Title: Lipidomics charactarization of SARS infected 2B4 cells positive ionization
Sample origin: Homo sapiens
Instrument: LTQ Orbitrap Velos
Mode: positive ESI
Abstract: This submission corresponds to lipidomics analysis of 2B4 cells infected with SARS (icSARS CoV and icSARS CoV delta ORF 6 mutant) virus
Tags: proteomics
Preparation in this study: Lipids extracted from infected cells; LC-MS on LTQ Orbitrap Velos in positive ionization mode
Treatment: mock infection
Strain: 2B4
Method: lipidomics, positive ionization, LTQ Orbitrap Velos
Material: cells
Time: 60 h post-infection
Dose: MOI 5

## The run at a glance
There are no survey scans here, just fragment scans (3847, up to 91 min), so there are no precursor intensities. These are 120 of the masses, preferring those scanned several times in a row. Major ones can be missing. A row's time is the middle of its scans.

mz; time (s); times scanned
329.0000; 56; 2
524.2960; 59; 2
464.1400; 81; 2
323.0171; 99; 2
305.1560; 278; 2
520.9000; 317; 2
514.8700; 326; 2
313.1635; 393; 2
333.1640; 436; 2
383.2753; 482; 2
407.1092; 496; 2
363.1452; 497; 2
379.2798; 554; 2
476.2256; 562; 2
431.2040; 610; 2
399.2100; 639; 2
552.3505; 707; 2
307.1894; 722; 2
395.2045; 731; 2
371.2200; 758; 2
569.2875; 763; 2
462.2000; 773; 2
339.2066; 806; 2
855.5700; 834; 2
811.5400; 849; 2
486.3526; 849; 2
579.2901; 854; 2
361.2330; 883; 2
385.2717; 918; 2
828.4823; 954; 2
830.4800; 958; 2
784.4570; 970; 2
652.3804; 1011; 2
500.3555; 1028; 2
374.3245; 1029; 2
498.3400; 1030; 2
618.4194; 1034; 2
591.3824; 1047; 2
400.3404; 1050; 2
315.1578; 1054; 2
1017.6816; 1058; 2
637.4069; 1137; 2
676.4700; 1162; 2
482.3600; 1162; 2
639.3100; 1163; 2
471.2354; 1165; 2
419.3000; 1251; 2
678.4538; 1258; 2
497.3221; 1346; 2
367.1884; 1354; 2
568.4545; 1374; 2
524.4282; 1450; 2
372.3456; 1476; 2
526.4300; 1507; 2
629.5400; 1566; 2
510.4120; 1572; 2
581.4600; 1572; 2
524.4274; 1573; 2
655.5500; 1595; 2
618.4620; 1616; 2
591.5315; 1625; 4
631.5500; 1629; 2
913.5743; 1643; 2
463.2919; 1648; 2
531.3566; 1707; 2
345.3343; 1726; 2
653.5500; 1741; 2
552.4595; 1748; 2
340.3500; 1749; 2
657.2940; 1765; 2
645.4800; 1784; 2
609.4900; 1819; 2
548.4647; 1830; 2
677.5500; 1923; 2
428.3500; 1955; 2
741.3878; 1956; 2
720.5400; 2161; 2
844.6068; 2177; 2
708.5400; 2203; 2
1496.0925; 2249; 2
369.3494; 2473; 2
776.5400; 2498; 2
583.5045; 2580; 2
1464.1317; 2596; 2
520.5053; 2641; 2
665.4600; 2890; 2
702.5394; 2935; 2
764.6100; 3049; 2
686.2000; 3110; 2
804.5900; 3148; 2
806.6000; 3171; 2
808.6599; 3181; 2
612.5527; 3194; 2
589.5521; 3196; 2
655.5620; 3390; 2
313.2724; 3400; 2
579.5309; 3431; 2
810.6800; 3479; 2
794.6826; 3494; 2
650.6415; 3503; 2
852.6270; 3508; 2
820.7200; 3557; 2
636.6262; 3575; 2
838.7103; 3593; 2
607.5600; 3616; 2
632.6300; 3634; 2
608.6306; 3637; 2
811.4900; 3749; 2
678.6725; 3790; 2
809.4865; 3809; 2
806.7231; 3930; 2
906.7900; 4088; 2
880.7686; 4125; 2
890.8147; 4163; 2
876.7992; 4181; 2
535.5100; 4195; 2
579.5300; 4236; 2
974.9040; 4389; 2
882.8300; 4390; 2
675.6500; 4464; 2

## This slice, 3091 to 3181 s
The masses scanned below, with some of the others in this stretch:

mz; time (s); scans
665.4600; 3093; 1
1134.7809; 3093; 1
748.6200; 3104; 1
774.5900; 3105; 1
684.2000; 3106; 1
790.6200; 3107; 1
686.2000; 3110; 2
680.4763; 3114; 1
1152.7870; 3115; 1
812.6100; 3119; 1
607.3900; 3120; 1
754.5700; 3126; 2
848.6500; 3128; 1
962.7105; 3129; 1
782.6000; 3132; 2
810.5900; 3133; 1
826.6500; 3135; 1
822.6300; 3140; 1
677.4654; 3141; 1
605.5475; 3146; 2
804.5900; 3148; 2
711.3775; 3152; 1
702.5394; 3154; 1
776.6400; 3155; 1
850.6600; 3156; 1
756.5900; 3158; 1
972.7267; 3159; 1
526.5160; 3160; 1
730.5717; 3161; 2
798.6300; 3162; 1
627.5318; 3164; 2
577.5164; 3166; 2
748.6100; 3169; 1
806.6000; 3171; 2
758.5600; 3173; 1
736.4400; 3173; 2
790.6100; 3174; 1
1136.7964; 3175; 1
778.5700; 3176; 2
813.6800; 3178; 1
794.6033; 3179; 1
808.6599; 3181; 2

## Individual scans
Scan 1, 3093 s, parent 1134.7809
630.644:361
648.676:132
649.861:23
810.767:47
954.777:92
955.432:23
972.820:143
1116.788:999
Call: Ion formula probably C60H112NO18+. Much of the strong signal is not assigned to this ion.

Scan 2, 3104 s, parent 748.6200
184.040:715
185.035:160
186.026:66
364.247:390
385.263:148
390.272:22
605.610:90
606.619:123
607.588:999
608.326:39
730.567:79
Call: Ion formula probably C42H87NO7P+. This scan alone may not settle the call.
Assigned peaks: 364.247 C21H34NO4+ | 185.035 C8H10O3P+

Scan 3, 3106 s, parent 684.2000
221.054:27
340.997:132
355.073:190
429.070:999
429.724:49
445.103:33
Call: Reads as siloxane background ion. This scan alone may not settle the call.

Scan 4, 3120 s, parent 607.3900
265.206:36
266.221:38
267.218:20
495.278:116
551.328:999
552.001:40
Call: Ion formula probably C38H56O4P+. This scan alone may not settle the call.
Assigned peaks: 551.328 C34H48O4P+ loss of C4H8
Candidates for C38H55O4P [M+H]+, with the chance of each: CC(C)(C)c1ccc(OP(=O)(Oc2ccc(C(C)(C)C)cc2C(C)(C)C)Oc2ccc(C(C)(C)C)cc2C(C)(C)C)cc1 (in silico), p=0.09 | (2-tert-butylphenyl) bis(2,4-ditert-butylphenyl) phosphate, CC(C)(C)c1ccc(OP(=O)(Oc2ccccc2C(C)(C)C)Oc2ccc(C(C)(C)C)cc2C(C)(C)C)c(C(C)(C)C)c1, p=0.04 | none of these, p=0.87

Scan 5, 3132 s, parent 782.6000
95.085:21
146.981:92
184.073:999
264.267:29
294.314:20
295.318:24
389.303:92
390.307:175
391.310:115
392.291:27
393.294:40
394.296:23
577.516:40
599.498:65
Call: Ion formula probably C45H85NO7P+. Likely class: Glycerophospholipids. This scan alone may not settle the call.
Assigned peaks: 599.498 C39H67O4+ | 389.303 C25H41O3+ | 184.073 C5H15NO4P+

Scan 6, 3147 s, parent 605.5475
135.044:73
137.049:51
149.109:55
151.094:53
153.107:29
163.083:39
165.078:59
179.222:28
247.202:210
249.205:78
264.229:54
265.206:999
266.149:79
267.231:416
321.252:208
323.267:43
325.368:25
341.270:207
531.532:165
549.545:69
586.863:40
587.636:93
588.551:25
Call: Ion formula probably C39H73O4+. This scan alone may not settle the call.

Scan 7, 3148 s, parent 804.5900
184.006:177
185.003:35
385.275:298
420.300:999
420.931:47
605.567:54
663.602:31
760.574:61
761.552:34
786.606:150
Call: Ion formula probably C47H83NO7P+.
Assigned peaks: 385.275 C28H35N+•

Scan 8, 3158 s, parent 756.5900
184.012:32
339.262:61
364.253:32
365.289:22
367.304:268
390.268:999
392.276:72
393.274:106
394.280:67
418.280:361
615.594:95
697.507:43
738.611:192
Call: Ion formula probably C43H83NO7P+. This scan alone may not settle the call.
Assigned peaks: 393.274 C20H42O5P+ | 392.276 C23H38NO4+

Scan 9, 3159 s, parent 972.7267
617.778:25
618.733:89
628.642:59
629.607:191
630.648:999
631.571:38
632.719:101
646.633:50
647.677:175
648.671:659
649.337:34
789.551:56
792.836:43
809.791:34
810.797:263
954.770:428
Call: Ion formula probably C54H102NO13+. This scan alone may not settle the call.

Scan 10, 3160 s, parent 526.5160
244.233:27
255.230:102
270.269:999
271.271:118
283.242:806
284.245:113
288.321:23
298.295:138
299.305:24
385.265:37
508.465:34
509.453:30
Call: The ion is C33H68NO3+. This scan alone may not settle the call.

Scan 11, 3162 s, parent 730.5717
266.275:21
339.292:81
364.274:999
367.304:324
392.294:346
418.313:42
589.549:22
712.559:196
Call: The ion is C41H81NO7P+. Likely class: Glycerophospholipids. This scan alone may not settle the call.
Assigned peaks: 712.559 C41H79NO6P+ loss of H2O | 392.294 C27H38NO+

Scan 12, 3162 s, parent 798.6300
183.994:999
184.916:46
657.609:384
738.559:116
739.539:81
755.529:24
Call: Ion formula probably C46H89NO7P+.

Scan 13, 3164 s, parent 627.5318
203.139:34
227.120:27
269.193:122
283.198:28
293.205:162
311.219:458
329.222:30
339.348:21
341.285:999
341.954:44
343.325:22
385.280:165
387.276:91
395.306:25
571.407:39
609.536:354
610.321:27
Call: Ion formula probably C41H71O4+. This scan alone may not settle the call.

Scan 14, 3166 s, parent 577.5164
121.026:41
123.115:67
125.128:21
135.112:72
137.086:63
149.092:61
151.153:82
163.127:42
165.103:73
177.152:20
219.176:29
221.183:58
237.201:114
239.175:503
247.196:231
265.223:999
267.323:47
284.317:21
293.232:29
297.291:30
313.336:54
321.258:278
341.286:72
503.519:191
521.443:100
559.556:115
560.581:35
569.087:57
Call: The ion is C37H69O4+. This scan alone may not settle the call.

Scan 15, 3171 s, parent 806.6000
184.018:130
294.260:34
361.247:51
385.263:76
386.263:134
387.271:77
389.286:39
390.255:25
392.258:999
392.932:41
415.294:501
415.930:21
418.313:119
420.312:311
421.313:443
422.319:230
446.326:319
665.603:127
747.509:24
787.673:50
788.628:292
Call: Ion formula probably C47H85NO7P+. This scan alone may not settle the call.
Assigned peaks: 446.326 C27H44NO4+ | 415.294 C23H44O4P+ | 392.258 C26H34NO2+ | 386.263 C17H41NO6P+ | 361.247 C19H38O4P+

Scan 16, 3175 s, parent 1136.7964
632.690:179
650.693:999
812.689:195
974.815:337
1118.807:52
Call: C60H114NO18+; most likely C60H113NO18 as [M+H]+. No structure assigned. This scan alone may not settle the call.
Assigned peaks: 974.815 C56H112NO11+ loss of C4H2O7
Candidates for C60H113NO18 [M+H]+, with the chance of each: CCCCCCCCCCCCCC=CC(O)C(COC1OC(CO)C(OC2OC(CO)C(OC3OC(CO)C(O)C(O)C3O)C(O)C2O)C(O)C1O)NC(=O)CCCCCCCCCCCCCCCCCCCCCCC, p=0.19 | Gb3Cer d18:0/24:1, CCCCCCCCC=CCCCCCCCCCCCCCC(=O)NC(COC1OC(CO)C(OC2OC(CO)C(OC3OC(CO)C(O)C(O)C3O)C(O)C2O)C(O)C1O)C(O)CCCCCCCCCCCCCCC, p=0.05 | CCCCCCCCCCCCCC=CC(O)C(COC1OC(CO)C(O)C(OC2OC(CO)C(O)C(O)C2O)C1OC1OC(CO)C(O)C(O)C1O)NC(=O)CCCCCCCCCCCCCCCCCCCCCCC, p=0.04 | iGb3Cer d18:0/24:1, CCCCCCCCC=CCCCCCCCCCCCCCC(=O)NC(COC1OC(CO)C(OC2OC(CO)C(O)C(OC3OC(CO)C(O)C(O)C3O)C2O)C(O)C1O)C(O)CCCCCCCCCCCCCCC, p=0.04 | none of these, p=0.68

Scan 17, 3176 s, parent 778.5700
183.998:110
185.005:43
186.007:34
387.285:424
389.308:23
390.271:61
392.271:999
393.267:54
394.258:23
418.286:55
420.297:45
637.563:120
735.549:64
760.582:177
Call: The ion is C45H81NO7P+. Likely class: Glycerophospholipids. This scan alone may not settle the call.
Assigned peaks: 637.563 C40H78O3P+ loss of C5H3NO4

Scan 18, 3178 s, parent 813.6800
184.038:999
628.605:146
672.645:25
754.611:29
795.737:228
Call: C47H94N2O6P+; most likely C47H93N2O6P as [M+H]+. No structure assigned. This scan alone may not settle the call.
Assigned peaks: 184.038 C11H6NO2+

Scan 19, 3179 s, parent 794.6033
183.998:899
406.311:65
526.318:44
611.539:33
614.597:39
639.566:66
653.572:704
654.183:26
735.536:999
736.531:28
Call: Ion formula probably C46H85NO7P+. This scan alone may not settle the call.

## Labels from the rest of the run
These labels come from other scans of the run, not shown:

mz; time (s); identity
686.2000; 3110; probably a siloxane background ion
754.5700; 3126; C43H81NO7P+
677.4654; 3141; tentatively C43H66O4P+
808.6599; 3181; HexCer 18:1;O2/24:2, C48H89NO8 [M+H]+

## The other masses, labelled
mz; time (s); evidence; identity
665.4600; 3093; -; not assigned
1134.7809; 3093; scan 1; tentatively C60H112NO18+ (the spectrum may be mixed)
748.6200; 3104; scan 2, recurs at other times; tentatively C42H87NO7P+ (perhaps background, or a peak's tail)
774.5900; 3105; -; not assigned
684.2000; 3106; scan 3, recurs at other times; probably a siloxane background ion (perhaps background, or a peak's tail)
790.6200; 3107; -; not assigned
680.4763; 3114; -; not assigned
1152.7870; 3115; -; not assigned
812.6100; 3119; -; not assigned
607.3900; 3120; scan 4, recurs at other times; tentatively C38H56O4P+ (perhaps background, or a peak's tail)
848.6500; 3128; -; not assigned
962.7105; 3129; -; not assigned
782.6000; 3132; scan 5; tentatively C45H85NO7P+
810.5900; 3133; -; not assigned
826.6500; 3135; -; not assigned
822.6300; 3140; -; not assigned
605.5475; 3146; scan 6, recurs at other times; tentatively C39H73O4+ (perhaps background, or a peak's tail)
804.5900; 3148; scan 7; tentatively C47H83NO7P+
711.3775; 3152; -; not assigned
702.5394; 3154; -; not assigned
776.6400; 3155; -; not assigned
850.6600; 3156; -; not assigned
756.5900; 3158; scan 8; tentatively C43H83NO7P+
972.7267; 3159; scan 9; tentatively C54H102NO13+
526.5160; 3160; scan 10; probably C33H68NO3+
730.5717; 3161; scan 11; probably C41H81NO7P+
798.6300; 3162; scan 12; tentatively C46H89NO7P+
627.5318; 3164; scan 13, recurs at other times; tentatively C41H71O4+ (perhaps background, or a peak's tail)
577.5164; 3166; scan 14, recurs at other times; probably C37H69O4+ (perhaps background, or a peak's tail)
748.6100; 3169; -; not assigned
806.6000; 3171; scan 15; tentatively C47H85NO7P+
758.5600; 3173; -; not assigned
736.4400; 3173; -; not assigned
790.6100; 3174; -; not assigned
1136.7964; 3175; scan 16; probably C60H113NO18 [M+H]+
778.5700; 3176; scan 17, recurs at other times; probably C45H81NO7P+ (perhaps background, or a peak's tail)
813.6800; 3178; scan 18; probably C47H93N2O6P [M+H]+
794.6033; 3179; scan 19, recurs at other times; tentatively C46H85NO7P+ (perhaps background, or a peak's tail)